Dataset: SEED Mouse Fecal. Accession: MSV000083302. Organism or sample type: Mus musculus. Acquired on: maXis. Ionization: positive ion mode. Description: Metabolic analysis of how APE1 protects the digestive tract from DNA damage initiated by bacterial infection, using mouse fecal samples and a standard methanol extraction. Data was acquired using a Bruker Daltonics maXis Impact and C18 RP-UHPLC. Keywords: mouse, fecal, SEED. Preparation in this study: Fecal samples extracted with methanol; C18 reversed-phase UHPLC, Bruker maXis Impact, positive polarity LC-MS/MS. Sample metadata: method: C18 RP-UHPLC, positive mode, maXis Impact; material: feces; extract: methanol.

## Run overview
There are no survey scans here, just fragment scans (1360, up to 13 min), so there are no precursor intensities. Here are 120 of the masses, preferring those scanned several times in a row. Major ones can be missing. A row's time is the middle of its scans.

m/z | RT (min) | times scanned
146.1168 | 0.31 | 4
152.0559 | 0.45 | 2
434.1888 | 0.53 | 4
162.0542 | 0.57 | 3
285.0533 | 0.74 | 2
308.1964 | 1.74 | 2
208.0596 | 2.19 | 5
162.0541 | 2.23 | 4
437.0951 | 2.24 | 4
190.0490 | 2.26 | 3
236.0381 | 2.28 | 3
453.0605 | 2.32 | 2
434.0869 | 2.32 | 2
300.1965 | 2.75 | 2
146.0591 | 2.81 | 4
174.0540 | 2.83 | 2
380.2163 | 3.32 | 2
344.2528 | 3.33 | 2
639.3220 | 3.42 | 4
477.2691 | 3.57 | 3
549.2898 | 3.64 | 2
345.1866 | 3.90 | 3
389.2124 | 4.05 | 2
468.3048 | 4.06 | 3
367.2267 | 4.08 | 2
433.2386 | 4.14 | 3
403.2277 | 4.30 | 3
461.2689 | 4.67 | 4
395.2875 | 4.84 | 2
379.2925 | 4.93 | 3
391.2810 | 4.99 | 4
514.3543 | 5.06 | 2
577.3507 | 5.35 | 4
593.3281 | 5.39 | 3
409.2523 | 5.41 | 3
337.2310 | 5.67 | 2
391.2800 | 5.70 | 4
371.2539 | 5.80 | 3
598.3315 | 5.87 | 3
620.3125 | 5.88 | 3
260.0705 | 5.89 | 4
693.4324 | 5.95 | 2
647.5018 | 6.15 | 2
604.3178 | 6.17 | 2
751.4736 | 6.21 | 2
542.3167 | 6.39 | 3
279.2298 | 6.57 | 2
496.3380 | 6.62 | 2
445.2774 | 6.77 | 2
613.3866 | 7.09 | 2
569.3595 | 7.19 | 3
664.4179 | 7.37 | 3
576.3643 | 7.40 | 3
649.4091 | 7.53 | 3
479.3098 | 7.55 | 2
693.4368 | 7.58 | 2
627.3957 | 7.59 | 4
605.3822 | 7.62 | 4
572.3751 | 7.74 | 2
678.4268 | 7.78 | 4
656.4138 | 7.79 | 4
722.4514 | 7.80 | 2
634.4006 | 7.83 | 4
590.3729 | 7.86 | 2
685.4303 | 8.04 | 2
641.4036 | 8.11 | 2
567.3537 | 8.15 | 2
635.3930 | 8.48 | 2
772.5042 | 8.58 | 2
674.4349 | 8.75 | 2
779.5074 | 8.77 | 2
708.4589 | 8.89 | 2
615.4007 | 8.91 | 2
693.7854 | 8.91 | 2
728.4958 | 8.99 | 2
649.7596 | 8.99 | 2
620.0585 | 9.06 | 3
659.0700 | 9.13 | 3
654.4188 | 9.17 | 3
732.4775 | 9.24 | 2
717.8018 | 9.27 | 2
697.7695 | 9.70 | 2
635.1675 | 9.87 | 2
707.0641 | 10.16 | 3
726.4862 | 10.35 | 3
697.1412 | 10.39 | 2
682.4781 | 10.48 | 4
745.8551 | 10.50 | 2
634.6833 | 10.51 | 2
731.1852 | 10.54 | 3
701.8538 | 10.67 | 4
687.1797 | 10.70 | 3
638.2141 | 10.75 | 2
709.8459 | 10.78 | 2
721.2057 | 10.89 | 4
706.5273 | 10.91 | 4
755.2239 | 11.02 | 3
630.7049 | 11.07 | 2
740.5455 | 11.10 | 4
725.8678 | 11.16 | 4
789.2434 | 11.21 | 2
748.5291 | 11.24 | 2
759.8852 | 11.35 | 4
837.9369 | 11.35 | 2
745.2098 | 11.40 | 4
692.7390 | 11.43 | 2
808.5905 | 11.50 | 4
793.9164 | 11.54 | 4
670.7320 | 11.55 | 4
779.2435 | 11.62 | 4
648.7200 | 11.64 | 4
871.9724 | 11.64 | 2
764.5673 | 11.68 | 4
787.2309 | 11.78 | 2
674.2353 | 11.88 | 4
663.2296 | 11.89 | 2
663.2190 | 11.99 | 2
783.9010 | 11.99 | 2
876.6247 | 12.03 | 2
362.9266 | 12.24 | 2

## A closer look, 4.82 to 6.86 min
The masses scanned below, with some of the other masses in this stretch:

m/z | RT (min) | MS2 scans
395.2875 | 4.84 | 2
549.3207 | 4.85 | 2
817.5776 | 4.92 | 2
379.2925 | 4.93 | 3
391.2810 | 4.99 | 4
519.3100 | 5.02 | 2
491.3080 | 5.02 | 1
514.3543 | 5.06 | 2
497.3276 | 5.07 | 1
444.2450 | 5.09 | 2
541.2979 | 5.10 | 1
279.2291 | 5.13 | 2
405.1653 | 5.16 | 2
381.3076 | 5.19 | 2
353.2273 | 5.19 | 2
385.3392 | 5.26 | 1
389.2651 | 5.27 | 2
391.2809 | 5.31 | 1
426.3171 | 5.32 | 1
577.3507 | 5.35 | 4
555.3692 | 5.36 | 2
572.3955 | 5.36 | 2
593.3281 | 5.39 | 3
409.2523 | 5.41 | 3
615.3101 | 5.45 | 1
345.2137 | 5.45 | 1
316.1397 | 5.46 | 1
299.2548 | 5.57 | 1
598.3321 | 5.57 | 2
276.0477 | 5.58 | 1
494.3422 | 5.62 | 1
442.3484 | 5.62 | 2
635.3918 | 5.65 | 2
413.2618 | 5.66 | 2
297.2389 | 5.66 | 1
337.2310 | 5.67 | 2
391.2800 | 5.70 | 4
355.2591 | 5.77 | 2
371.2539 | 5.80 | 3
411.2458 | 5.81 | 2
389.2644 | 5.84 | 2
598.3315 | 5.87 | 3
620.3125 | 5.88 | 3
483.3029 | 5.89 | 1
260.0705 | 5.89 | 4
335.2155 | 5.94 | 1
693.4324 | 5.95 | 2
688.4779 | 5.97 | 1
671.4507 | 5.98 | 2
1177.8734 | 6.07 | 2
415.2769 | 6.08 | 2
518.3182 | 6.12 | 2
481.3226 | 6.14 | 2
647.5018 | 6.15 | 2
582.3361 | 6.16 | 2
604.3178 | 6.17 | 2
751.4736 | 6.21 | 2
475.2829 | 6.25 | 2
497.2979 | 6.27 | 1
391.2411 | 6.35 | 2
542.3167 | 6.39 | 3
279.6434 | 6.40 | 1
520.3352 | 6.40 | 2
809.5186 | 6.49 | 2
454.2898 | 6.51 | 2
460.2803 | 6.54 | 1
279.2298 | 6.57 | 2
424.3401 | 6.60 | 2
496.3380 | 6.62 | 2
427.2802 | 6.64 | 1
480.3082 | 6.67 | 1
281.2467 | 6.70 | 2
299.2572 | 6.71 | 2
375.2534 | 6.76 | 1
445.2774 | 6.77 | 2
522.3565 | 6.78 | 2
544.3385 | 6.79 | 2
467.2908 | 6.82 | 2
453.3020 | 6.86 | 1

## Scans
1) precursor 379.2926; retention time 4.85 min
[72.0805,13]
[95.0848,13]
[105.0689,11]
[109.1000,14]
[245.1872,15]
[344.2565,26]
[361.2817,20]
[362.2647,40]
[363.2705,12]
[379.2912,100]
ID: The ion is C22H39N2O3+.
Assigned peaks:
72.0805 C4H10N+
95.0848 C7H11+
105.0689 C8H9+
109.1000 C8H13+
245.1872 C17H25O+
344.2565 C22H34NO2+ (loss of H2O + NH3)
361.2817 C22H37N2O2+ (loss of H2O)
362.2647 C22H36NO3+ (loss of NH3)
379.2912 precursor

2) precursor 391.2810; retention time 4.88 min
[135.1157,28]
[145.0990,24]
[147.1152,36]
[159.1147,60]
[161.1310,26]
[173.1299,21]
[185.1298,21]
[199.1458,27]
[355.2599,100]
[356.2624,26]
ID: C24H39O4+; most likely C24H38O4 as [M+H]+. No structure assigned.
Assigned peaks:
135.1157 C10H15+
145.0990 C11H13+
147.1152 C11H15+
159.1147 C12H15+
161.1310 C12H17+
173.1299 C13H17+
185.1298 C14H17+
199.1458 C15H19+
355.2599 C24H35O2+ (loss of 2 H2O)
Ranked candidates:
CC(CCC(=O)O)C1CCC2C3CC(=O)C4CC(O)CCC4(C)C3CCC12C as [M+H]+, p=0.16
3beta,7beta-Dihydroxychol-5-en-24-oic Acid, CC(CCC(=O)O)C1CCC2C3C(O)C=C4CC(O)CCC4(C)C3CCC12C as [M+H]+, p=0.06
Muricholic acid, CC(CCC(=O)O)C1CCC2C3C(O)C(O)C4CC(O)CCC4(C)C3CCC12C as [M+H-H2O]+, p=0.04
12alpha-hydroxy-3-oxo-5beta-cholan-24-oate, CC(CCC(=O)O)C1CCC2C3CCC4CC(=O)CCC4(C)C3CC(O)C12C as [M+H]+, p=0.04
none of these, p=0.70

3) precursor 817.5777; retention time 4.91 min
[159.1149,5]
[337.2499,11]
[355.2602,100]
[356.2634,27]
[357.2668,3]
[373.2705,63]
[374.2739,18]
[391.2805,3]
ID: The ion is C48H81O10+. Class: Steroids and steroid derivatives.
Assigned peaks:
159.1149 C12H15+
337.2499 C24H33O+
355.2602 C24H35O2+
373.2705 C24H37O3+

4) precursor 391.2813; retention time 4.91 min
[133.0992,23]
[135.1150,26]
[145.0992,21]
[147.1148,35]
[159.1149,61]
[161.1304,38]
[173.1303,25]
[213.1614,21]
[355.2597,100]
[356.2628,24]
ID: C24H39O4+; most likely C24H38O4 as [M+H]+. No structure assigned.
Assigned peaks:
133.0992 C10H13+
135.1150 C10H15+
145.0992 C11H13+
147.1148 C11H15+
159.1149 C12H15+
161.1304 C12H17+
173.1303 C13H17+
213.1614 C16H21+
355.2597 C24H35O2+ (loss of 2 H2O)
Ranked candidates:
CC(CCC(=O)O)C1CCC2C3CC(=O)C4CC(O)CCC4(C)C3CCC12C as [M+H]+, p=0.16
3beta,7beta-Dihydroxychol-5-en-24-oic Acid, CC(CCC(=O)O)C1CCC2C3C(O)C=C4CC(O)CCC4(C)C3CCC12C as [M+H]+, p=0.06
Muricholic acid, CC(CCC(=O)O)C1CCC2C3C(O)C(O)C4CC(O)CCC4(C)C3CCC12C as [M+H-H2O]+, p=0.04
12alpha-hydroxy-3-oxo-5beta-cholan-24-oate, CC(CCC(=O)O)C1CCC2C3CCC4CC(=O)CCC4(C)C3CC(O)C12C as [M+H]+, p=0.04
none of these, p=0.70

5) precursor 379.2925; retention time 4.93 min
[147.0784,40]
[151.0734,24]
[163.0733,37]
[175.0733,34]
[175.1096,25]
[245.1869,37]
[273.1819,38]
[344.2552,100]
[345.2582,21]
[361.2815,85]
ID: C22H39N2O3+; most likely C22H38N2O3 as [M+H]+. No structure assigned.
Assigned peaks:
147.0784 C10H11O+
151.0734 C9H11O2+
163.0733 C10H11O2+
175.0733 C11H11O2+
175.1096 C12H15O+
245.1869 C17H25O+
344.2552 C22H34NO2+ (loss of H2O + NH3)
361.2815 C22H37N2O2+ (loss of H2O)

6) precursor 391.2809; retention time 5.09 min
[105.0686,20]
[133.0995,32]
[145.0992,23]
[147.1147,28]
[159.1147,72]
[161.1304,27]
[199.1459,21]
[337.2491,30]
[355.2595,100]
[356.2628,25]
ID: C24H39O4+; most likely C24H38O4 as [M+H]+. No structure assigned. Class: Steroids and steroid derivatives.
Assigned peaks:
105.0686 C8H9+
133.0995 C10H13+
145.0992 C11H13+
147.1147 C11H15+
159.1147 C12H15+
161.1304 C12H17+
199.1459 C15H19+
337.2491 C24H33O+ (loss of 3 H2O)
355.2595 C24H35O2+ (loss of 2 H2O)
Ranked candidates:
CC(CCC(=O)O)C1CCC2C3CC(=O)C4CC(O)CCC4(C)C3CCC12C as [M+H]+, p=0.16
3beta,7beta-Dihydroxychol-5-en-24-oic Acid, CC(CCC(=O)O)C1CCC2C3C(O)C=C4CC(O)CCC4(C)C3CCC12C as [M+H]+, p=0.06
Muricholic acid, CC(CCC(=O)O)C1CCC2C3C(O)C(O)C4CC(O)CCC4(C)C3CCC12C as [M+H-H2O]+, p=0.04
12alpha-hydroxy-3-oxo-5beta-cholan-24-oate, CC(CCC(=O)O)C1CCC2C3CCC4CC(=O)CCC4(C)C3CC(O)C12C as [M+H]+, p=0.04
none of these, p=0.70

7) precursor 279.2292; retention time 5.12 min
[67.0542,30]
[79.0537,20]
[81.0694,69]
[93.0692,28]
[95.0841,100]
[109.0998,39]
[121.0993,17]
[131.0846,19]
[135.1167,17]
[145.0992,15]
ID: Lipid FA 18:3 (C18H30O2, [M+H]+), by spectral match.
Assigned peaks:
67.0542 C5H7+
79.0537 C6H7+
81.0694 C6H9+
93.0692 C7H9+
95.0841 C7H11+
109.0998 C8H13+
121.0993 C9H13+
131.0846 C10H11+
135.1167 C10H15+
145.0992 C11H13+

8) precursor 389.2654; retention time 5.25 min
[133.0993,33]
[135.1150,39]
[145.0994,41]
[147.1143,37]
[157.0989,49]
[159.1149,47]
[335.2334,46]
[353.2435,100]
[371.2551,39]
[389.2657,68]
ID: The ion is C24H37O4+. Class: Steroids and steroid derivatives.
Assigned peaks:
133.0993 C10H13+
135.1150 C10H15+
145.0994 C11H13+
157.0989 C12H13+
159.1149 C12H15+
335.2334 C24H31O+ (loss of 3 H2O)
353.2435 C24H33O2+ (loss of 2 H2O)
371.2551 C24H35O3+ (loss of H2O)
389.2657 precursor

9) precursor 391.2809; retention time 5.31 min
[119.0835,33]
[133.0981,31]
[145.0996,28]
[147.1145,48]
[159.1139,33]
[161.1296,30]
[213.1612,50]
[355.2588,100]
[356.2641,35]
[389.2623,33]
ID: The ion is C24H39O4+.
Assigned peaks:
119.0835 C9H11+
145.0996 C11H13+
147.1145 C11H15+
213.1612 C16H21+
355.2588 C24H35O2+ (loss of 2 H2O)

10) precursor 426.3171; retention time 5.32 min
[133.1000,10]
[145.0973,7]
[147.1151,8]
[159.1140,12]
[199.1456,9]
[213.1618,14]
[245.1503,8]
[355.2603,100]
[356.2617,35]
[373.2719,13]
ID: [M+NH4]+ of C24H40O5: cholic acid, CC(CCC(=O)O)C1CCC2C3C(O)CC4CC(O)CCC4(C)C3CC(O)C12C, or an isomer much like it.
Assigned peaks:
133.1000 C10H13+
147.1151 C11H15+
199.1456 C15H19+
213.1618 C16H21+
355.2603 C24H35O2+
373.2719 C24H37O3+ (loss of 2 H2O + NH3)
Ranked candidates for C24H40O5 [M+NH4]+:
cholic acid, CC(CCC(=O)O)C1CCC2C3C(O)CC4CC(O)CCC4(C)C3CC(O)C12C, p=0.44
Muricholic acid, CC(CCC(=O)O)C1CCC2C3C(O)C(O)C4CC(O)CCC4(C)C3CCC12C, p=0.10
CC(CCC(=O)O)C1C(O)CC2C3C(O)CC4CCCCC4(C)C3CC(O)C21C, p=0.07
CC(CCC(=O)O)C1CC(O)C2C3CCC4CC(O)CCC4(C)C3C(O)CC12C, p=0.05
1,3,12-Trihydroxycholan-24-oic acid, CC(CCC(=O)O)C1CCC2C3CCC4CC(O)CC(O)C4(C)C3CC(O)C12C, p=0.04
none of these, p=0.30

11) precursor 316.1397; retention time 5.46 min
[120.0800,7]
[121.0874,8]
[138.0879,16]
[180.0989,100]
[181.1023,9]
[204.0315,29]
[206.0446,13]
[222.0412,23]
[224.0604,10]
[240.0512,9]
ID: Likely calcium adduct ion: CaC13H26NO5+.

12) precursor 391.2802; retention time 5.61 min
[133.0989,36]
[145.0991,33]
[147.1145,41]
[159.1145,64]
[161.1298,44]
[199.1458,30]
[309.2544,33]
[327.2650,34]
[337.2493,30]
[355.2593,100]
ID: The ion is C24H39O4+. Class: Steroids and steroid derivatives. May be an in-source fragment.
Assigned peaks:
145.0991 C11H13+
147.1145 C11H15+
159.1145 C12H15+
199.1458 C15H19+
309.2544 C23H33+
327.2650 C23H35O+ (loss of CH2O2 + H2O)
337.2493 C24H33O+ (loss of 3 H2O)
355.2593 C24H35O2+ (loss of 2 H2O)

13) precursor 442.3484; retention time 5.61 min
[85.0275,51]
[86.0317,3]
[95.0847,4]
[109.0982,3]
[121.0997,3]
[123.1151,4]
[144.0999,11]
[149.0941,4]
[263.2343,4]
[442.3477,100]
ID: Level 3: CAR 18:1;O | C25H47NO5 | [M+H]+.
Assigned peaks:
85.0275 C4H5O2+
95.0847 C7H11+
121.0997 C9H13+
123.1151 C9H15+
144.0999 C7H14NO2+
149.0941 C10H13O+
263.2343 C18H31O+
442.3477 precursor

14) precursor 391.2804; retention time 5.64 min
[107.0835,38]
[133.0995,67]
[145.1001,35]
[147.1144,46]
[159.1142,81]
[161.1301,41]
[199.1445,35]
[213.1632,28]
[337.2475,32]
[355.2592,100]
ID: The ion is C24H39O4+. May be an in-source fragment.
Assigned peaks:
107.0835 C8H11+
133.0995 C10H13+
145.1001 C11H13+
161.1301 C12H17+
213.1632 C16H21+
337.2475 C24H33O+ (loss of 3 H2O)
355.2592 C24H35O2+ (loss of 2 H2O)

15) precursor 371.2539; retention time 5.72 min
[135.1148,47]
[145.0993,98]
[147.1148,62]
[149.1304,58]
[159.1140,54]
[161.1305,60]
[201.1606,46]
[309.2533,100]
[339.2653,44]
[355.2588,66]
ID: The ion is C24H35O3+.
Assigned peaks:
135.1148 C10H15+
145.0993 C11H13+
147.1148 C11H15+
149.1304 C11H17+
161.1305 C12H17+
309.2533 C23H33+ (loss of CH2O3)

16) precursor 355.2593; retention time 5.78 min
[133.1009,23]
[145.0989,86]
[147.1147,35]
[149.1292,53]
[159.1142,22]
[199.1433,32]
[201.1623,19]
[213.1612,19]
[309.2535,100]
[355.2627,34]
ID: The ion is C24H35O2+. Class: Steroids and steroid derivatives. May be an in-source fragment.
Assigned peaks:
133.1009 C10H13+
145.0989 C11H13+
147.1147 C11H15+
201.1623 C15H21+
213.1612 C16H21+
309.2535 C23H33+ (loss of CH2O2)
355.2627 precursor

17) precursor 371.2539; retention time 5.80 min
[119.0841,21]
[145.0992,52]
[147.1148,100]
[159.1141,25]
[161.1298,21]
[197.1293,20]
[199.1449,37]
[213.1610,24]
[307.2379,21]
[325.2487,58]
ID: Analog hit: 12-Ketolithocholic acid | CC(CCC(=O)O)C1CCC2C3CCC4CC(O)CCC4(C)C3CC(=O)C12C | [M+H-2H2O]+ | delta +15.9949 | +O. That gives C24H35O3+. Most simply an extra oxygen (hydroxylated or oxidized form), position undetermined. The formula is firmer than the structure.
Assigned peaks:
119.0841 C9H11+
145.0992 C11H13+
147.1148 C11H15+
213.1610 C16H21+
325.2487 C23H33O+ (loss of CH2O2)

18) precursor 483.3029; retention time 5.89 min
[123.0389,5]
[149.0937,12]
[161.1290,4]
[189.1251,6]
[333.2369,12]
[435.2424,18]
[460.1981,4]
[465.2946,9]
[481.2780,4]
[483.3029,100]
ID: Losses from the precursor: H2O to 465.2946.

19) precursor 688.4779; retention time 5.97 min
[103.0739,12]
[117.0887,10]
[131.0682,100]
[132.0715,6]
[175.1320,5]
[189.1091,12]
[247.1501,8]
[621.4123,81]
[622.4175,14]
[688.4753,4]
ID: C33H70NO13+; most likely C33H66O13 as [M+NH4]+. No structure assigned. A better scan would help confirm this.
Assigned peaks:
103.0739 C5H11O2+
131.0682 C6H11O3+
175.1320 C9H19O3+
621.4123 C32H61O11+
688.4753 precursor
Ranked candidates for C33H66O13 [M+NH4]+:
CC(O)COC(C)COC(C)COC(C)COC(C)COC(C)COC(C)COC(C)COC(C)COC(C)COC(C)C(=O)O (in silico), p=0.10
CC(O)COC(C)COC(C)COC(C)COC(C)COC(C)COC(C)COC(C)COC(C)COC(C)COCCC(=O)O, p=0.05
none of these, p=0.85

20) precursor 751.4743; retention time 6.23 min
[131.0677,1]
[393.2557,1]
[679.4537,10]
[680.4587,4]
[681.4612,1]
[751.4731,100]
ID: Best ion formula, uncertain: C36H72NaO14+. This ion alone may not settle the call.

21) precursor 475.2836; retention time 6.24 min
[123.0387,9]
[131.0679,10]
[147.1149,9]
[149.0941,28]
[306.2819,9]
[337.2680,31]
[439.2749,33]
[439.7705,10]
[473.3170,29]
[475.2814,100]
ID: Not annotated.

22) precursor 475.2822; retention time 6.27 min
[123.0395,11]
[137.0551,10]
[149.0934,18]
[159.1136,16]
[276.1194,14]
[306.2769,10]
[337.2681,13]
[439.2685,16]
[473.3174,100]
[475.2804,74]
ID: No annotation.

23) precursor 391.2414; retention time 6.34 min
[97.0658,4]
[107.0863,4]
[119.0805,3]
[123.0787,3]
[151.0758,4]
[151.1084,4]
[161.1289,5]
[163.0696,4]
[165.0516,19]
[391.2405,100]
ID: C21H36NaO5+; most likely C21H36O5 as [M+Na]+. No structure assigned. A better scan would help confirm this.
Assigned peaks:
107.0863 C8H11+
151.0758 C9H11O2+
151.1084 C8H16NaO+
165.0516 C7H10NaO3+
391.2405 precursor
Ranked candidates for C21H36O5 [M+Na]+:
Beta-Cortol, CC12CCC(O)CC1CCC1C2C(O)CC2(C)C1CCC2(O)C(O)CO, p=0.12
COC(=O)C=C(C)CCC1(O)C(C)CCC2C(C)(C)C(O)C(O)CC21C, p=0.04
none of these, p=0.84

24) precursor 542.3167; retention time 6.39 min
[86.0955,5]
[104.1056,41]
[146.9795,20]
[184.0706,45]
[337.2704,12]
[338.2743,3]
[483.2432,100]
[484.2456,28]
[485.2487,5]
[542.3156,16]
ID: C26H50NNaO7P+; most likely C26H50NO7P as [M+Na]+. No structure assigned.
Assigned peaks:
86.0955 C5H12N+
104.1056 C5H14NO+
483.2432 C23H41NaO7P+ (loss of C3H9N)
542.3156 precursor

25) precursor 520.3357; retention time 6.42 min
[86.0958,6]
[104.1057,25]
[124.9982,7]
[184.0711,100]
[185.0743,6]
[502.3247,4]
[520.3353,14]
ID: Comes out with scan 24, and the two masses fit one molecule, C26H50NO7P, as [M+Na]+ there and [M+H]+ here. lysophosphatidylcholine; LPC 18:2; C26H50NO7P; [M+H]+.
Assigned peaks:
86.0958 C5H12N+
104.1057 C5H14NO+
124.9982 C2H6O4P+
184.0711 C5H15NO4P+
520.3353 precursor

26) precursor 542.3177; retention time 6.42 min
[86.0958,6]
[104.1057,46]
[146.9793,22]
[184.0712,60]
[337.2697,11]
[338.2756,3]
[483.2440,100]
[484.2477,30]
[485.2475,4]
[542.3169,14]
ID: Comes out with scan 25, and the two masses fit one molecule, C26H50NO7P, as [M+H]+ there and [M+Na]+ here. The ion is then C26H50NNaO7P+.
Assigned peaks:
86.0958 C5H12N+
104.1057 C5H14NO+
483.2440 C23H41NaO7P+ (loss of C3H9N)
542.3169 precursor

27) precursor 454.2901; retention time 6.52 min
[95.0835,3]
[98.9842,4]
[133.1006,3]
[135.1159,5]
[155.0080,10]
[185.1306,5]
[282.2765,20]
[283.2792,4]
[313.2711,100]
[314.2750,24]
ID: Fragments are those of a lysophosphatidylethanolamine. Mass fits LPE 16:0, C21H44NO7P, as [M+H]+.
Assigned peaks:
98.9842 H4O4P+
135.1159 C10H15+
155.0080 C3H8O5P+
185.1306 C14H17+
282.2765 C18H36NO+
313.2711 C19H37O3+

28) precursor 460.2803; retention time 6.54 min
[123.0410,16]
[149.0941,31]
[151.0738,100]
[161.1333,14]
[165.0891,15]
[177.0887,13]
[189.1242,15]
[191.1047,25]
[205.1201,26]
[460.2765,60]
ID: Unknown.

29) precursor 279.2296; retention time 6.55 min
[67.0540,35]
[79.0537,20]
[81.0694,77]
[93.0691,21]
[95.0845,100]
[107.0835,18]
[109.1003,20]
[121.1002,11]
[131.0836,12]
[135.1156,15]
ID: The ion is C18H31O2+.
Assigned peaks:
67.0540 C5H7+
79.0537 C6H7+
81.0694 C6H9+
93.0691 C7H9+
95.0845 C7H11+
107.0835 C8H11+
109.1003 C8H13+
121.1002 C9H13+
131.0836 C10H11+
135.1156 C10H15+

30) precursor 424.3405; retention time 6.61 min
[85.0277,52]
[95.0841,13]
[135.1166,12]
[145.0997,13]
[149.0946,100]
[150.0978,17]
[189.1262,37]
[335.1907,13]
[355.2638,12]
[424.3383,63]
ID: Likely the lipid CAR 18:2 (C25H46NO4, [M]+). A better scan would help confirm this.
Assigned peaks:
85.0277 C4H5O2+
95.0841 C7H11+
135.1166 C10H15+
145.0997 C11H13+
149.0946 C10H13O+
189.1262 C13H17O+
424.3383 precursor

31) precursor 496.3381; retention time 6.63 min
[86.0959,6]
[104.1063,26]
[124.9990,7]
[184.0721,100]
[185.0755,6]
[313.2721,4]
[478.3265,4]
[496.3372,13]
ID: Level 3: LPC 16:0 | C24H50NO7P | [M+H]+.
Assigned peaks:
86.0959 C5H12N+
104.1063 C5H14NO+
124.9990 C2H6O4P+
184.0721 C5H15NO4P+
313.2721 C19H37O3+
496.3372 precursor

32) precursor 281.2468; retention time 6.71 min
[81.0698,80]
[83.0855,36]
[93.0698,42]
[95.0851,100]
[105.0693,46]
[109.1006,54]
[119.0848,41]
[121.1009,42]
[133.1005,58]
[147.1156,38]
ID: The ion is C18H33O2+.
Assigned peaks:
81.0698 C6H9+
83.0855 C6H11+
93.0698 C7H9+
95.0851 C7H11+
105.0693 C8H9+
109.1006 C8H13+
119.0848 C9H11+
121.1009 C9H13+
133.1005 C10H13+
147.1156 C11H15+

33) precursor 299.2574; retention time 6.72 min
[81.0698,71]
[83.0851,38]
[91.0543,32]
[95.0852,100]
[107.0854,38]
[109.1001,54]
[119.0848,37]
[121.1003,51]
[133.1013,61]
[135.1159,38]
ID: Tentatively the lipid FA 16:1;O ethyl ester (C18H34O3, [M+H]+).
Assigned peaks:
81.0698 C6H9+
83.0851 C6H11+
91.0543 C7H7+
95.0852 C7H11+
107.0854 C8H11+
109.1001 C8H13+
119.0848 C9H11+
121.1003 C9H13+
133.1013 C10H13+
135.1159 C10H15+

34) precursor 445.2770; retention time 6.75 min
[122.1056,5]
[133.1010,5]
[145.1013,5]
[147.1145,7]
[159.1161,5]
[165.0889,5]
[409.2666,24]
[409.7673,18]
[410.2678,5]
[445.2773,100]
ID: By mass alone: 159.1161 C12H15+, 145.1013 C11H13+, 133.1010 C10H13+.

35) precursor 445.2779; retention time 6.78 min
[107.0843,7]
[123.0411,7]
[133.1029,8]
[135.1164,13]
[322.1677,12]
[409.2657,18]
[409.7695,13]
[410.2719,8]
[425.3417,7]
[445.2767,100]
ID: By mass alone: 135.1164 C10H15+.

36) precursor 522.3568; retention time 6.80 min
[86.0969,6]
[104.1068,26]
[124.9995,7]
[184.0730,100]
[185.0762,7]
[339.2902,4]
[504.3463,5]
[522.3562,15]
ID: The ion is C26H53NO7P+.
Assigned peaks:
86.0969 C5H12N+
104.1068 C5H14NO+
124.9995 C2H6O4P+
522.3562 precursor

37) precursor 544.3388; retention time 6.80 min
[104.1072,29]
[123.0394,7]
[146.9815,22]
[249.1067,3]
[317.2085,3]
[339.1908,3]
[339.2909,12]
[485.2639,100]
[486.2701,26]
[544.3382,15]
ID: Tentatively the lipid LPC 18:1 (C26H52NO7P, [M+Na]+).
Assigned peaks:
104.1072 C5H14NO+
146.9815 C2H5NaO4P+
485.2639 C23H43NaO7P+ (loss of C3H9N)
544.3382 precursor

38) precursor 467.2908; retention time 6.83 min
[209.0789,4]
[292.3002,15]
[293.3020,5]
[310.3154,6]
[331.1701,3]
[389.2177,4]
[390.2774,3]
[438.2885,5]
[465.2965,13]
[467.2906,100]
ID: Not annotated.

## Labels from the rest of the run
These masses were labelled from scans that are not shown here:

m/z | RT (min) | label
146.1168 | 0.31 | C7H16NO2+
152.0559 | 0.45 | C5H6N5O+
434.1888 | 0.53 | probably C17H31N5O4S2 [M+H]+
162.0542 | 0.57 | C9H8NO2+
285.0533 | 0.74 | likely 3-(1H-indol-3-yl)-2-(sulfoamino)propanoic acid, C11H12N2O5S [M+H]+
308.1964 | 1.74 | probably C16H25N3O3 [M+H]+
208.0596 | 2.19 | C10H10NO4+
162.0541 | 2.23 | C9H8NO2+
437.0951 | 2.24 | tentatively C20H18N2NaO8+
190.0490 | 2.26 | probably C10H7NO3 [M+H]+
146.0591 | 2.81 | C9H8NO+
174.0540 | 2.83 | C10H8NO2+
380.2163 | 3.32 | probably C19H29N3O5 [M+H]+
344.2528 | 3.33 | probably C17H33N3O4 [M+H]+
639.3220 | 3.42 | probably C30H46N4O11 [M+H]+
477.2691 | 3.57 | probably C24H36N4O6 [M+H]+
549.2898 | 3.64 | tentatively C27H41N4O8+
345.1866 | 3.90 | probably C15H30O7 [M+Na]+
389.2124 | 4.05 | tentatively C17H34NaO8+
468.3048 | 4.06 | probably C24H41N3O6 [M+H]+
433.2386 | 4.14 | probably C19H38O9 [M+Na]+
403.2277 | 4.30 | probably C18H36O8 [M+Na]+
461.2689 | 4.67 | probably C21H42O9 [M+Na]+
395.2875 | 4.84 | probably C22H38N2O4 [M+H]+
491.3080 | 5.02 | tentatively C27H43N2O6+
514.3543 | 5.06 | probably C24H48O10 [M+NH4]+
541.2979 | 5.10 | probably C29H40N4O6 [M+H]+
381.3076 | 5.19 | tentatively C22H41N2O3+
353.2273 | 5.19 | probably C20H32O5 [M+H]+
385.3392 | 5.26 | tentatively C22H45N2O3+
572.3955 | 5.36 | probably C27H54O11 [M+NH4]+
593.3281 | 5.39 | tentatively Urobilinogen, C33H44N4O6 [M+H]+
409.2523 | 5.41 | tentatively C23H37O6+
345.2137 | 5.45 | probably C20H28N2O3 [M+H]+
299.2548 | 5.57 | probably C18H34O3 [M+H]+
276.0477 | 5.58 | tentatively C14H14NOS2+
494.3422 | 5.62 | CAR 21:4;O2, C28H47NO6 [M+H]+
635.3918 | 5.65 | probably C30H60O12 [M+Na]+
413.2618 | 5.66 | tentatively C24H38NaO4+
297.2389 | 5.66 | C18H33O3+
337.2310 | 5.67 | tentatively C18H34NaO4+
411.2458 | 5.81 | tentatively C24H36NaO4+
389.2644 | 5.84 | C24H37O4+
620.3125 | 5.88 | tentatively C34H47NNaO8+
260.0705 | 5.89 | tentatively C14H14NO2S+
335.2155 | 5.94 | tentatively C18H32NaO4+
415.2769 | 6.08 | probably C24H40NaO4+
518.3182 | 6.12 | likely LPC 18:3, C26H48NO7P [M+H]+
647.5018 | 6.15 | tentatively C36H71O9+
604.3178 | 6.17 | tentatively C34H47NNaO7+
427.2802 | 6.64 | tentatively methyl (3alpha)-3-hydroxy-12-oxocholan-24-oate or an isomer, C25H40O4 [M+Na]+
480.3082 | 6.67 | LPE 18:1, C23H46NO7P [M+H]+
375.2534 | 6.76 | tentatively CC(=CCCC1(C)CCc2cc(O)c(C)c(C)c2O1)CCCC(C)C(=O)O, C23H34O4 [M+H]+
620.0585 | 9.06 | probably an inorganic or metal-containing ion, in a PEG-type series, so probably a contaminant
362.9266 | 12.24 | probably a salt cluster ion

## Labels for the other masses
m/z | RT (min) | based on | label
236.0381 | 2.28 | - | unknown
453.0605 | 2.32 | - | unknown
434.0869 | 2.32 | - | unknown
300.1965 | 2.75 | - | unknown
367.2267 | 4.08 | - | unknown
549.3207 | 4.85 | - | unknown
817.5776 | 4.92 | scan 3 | C48H81O10+
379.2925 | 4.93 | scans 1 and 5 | probably C22H38N2O3 [M+H]+
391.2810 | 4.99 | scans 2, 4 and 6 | probably C24H38O4 [M+H]+
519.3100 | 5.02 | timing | probably [M+Na]+ of the molecule that gives 514.3543 (C24H48O10)
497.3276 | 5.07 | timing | probably [M+H]+ of the molecule that gives 514.3543 (C24H48O10)
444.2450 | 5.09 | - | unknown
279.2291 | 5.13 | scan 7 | putatively FA 18:3, C18H30O2 [M+H]+
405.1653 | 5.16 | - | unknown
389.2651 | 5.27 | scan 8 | C24H37O4+
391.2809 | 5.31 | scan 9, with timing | probably [M+H-H2O]+ of the molecule that gives 426.3171 (cholic acid or an isomer)
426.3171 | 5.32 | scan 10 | cholic acid or an isomer, C24H40O5 [M+NH4]+
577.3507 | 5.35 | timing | probably [M+Na]+ of the molecule that gives 572.3955 (C27H54O11)
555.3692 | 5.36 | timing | probably [M+H]+ of the molecule that gives 572.3955 (C27H54O11)
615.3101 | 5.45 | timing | probably [M+Na]+ of the molecule that gives 593.3281 (tentatively Urobilinogen)
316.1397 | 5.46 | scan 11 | probably a calcium adduct ion
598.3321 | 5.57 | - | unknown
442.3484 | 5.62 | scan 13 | CAR 18:1;O, C25H47NO5 [M+H]+
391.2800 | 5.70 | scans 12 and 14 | C24H39O4+
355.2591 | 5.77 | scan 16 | C24H35O2+
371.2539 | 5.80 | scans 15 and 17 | C24H35O3+
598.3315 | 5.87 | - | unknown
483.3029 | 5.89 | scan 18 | unknown
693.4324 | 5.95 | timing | probably [M+Na]+ of the molecule that gives 688.4779 (C33H66O13)
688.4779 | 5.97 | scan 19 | probably C33H66O13 [M+NH4]+
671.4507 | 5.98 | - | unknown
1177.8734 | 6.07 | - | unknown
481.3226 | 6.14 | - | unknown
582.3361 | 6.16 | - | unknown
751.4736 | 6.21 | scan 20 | tentatively C36H72NaO14+
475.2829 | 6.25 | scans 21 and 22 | unknown
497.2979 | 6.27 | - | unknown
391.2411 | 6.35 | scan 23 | probably C21H36O5 [M+Na]+
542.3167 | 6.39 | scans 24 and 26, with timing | probably [M+Na]+ of the molecule that gives 520.3352 (LPC 18:2)
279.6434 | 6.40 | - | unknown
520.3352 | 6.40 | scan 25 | LPC 18:2, C26H50NO7P [M+H]+
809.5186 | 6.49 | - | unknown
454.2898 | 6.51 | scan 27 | LPE 16:0, C21H44NO7P [M+H]+
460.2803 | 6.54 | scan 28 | unknown
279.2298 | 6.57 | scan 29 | C18H31O2+
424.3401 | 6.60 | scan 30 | likely CAR 18:2, C25H46NO4 [M]+
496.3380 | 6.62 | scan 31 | LPC 16:0, C24H50NO7P [M+H]+
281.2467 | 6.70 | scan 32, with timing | probably [M+H-H2O]+ of the molecule that gives 299.2572 (tentatively FA 16:1;O ethyl ester)
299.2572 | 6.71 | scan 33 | tentatively FA 16:1;O ethyl ester, C18H34O3 [M+H]+
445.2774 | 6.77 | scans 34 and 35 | unknown
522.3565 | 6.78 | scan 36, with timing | probably [M+H]+ of the molecule that gives 544.3385 (tentatively LPC 18:1)
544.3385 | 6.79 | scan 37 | tentatively LPC 18:1, C26H52NO7P [M+Na]+
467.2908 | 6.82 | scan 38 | unknown
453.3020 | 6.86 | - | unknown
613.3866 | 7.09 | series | probably an ethoxylated polymer, in a series 44.026 Da apart in neutral mass
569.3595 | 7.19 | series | probably an ethoxylated polymer, in a series 44.026 Da apart in neutral mass
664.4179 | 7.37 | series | probably an ethoxylated polymer, in a series 44.026 Da apart in neutral mass
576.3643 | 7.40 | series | probably an ethoxylated polymer, in a series 44.026 Da apart in neutral mass
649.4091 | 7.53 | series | probably an ethoxylated polymer, in a series 44.026 Da apart in neutral mass
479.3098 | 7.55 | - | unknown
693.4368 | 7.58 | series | probably an ethoxylated polymer, in a series 44.026 Da apart in neutral mass
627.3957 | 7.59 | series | probably an ethoxylated polymer, in a series 44.026 Da apart in neutral mass
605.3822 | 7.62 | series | probably an ethoxylated polymer, in a series 44.026 Da apart in neutral mass
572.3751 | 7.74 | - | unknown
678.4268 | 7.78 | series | probably an ethoxylated polymer, in a series 44.026 Da apart in neutral mass
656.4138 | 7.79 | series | probably an ethoxylated polymer, in a series 44.026 Da apart in neutral mass
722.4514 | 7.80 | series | probably an ethoxylated polymer, in a series 44.026 Da apart in neutral mass
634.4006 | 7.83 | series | probably an ethoxylated polymer, in a series 44.026 Da apart in neutral mass
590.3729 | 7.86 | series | probably an ethoxylated polymer, in a series 44.026 Da apart in neutral mass
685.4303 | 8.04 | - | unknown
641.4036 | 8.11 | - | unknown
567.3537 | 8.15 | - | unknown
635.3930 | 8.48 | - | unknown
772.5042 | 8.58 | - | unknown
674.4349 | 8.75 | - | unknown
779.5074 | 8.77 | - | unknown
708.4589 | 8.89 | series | probably an ethoxylated polymer, in a series 44.026 Da apart in neutral mass
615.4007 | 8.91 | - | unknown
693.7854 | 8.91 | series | probably an ethoxylated polymer, in a series 44.026 Da apart in neutral mass
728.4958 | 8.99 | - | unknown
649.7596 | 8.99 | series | probably an ethoxylated polymer, in a series 44.026 Da apart in neutral mass
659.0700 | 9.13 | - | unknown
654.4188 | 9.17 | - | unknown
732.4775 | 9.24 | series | probably an ethoxylated polymer, in a series 44.026 Da apart in neutral mass
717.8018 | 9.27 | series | probably an ethoxylated polymer, in a series 44.026 Da apart in neutral mass
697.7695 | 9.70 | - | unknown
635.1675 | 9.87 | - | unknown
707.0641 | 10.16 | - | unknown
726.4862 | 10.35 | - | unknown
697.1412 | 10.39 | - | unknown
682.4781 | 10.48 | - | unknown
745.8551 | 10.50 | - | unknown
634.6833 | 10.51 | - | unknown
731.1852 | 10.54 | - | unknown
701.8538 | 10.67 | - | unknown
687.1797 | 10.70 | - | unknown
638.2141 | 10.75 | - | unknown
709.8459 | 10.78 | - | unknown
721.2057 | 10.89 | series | probably an ethoxylated polymer, in a series 44.026 Da apart in neutral mass
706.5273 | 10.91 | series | probably an ethoxylated polymer, in a series 44.026 Da apart in neutral mass
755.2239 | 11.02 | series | probably an ethoxylated polymer, in a series 44.026 Da apart in neutral mass
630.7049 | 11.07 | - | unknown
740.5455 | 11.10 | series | probably an ethoxylated polymer, in a series 44.026 Da apart in neutral mass
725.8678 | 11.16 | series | probably an ethoxylated polymer, in a series 44.026 Da apart in neutral mass
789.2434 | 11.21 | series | probably an ethoxylated polymer, in a series 44.026 Da apart in neutral mass
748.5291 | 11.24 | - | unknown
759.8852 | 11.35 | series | probably an ethoxylated polymer, in a series 44.026 Da apart in neutral mass
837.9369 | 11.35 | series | probably an ethoxylated polymer, in a series 44.026 Da apart in neutral mass
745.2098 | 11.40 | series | probably an ethoxylated polymer, in a series 44.026 Da apart in neutral mass
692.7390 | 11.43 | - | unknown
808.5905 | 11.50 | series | probably an ethoxylated polymer, in a series 44.026 Da apart in neutral mass
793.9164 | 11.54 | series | probably an ethoxylated polymer, in a series 44.026 Da apart in neutral mass
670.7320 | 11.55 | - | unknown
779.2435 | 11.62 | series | probably an ethoxylated polymer, in a series 44.026 Da apart in neutral mass
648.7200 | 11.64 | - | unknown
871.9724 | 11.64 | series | probably an ethoxylated polymer, in a series 44.026 Da apart in neutral mass
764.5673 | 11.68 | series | probably an ethoxylated polymer, in a series 44.026 Da apart in neutral mass
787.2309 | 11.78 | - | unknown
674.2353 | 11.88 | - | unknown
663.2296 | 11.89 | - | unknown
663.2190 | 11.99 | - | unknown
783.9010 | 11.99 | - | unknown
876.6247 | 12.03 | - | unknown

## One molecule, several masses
- At 5.06 min, 3 masses probably come from one molecule, C24H48O10: 514.3543 [M+NH4]+, 497.3276 [M+H]+ and 519.3100 [M+Na]+.
- At 5.32 min, 2 masses probably come from one molecule, cholic acid or an isomer (C24H40O5): 426.3171 [M+NH4]+ and 391.2809 [M+H-H2O]+.
- At 5.36 min, 3 masses probably come from one molecule, C27H54O11: 572.3955 [M+NH4]+, 555.3692 [M+H]+ and 577.3507 [M+Na]+.
- At 5.39 min, 2 masses probably come from one molecule, tentatively Urobilinogen (C33H44N4O6): 593.3281 [M+H]+ and 615.3101 [M+Na]+.
- At 5.97 min, 2 masses probably come from one molecule, C33H66O13: 688.4779 [M+NH4]+ and 693.4324 [M+Na]+.
- At 6.40 min, 2 masses probably come from one molecule, LPC 18:2 (C26H50NO7P): 520.3352 [M+H]+ and 542.3167 [M+Na]+.
- At 6.71 min, 2 masses probably come from one molecule, tentatively FA 16:1;O ethyl ester (C18H34O3): 299.2572 [M+H]+ and 281.2467 [M+H-H2O]+.
- At 6.79 min, 2 masses probably come from one molecule, tentatively LPC 18:1 (C26H52NO7P): 544.3385 [M+Na]+ and 522.3565 [M+H]+.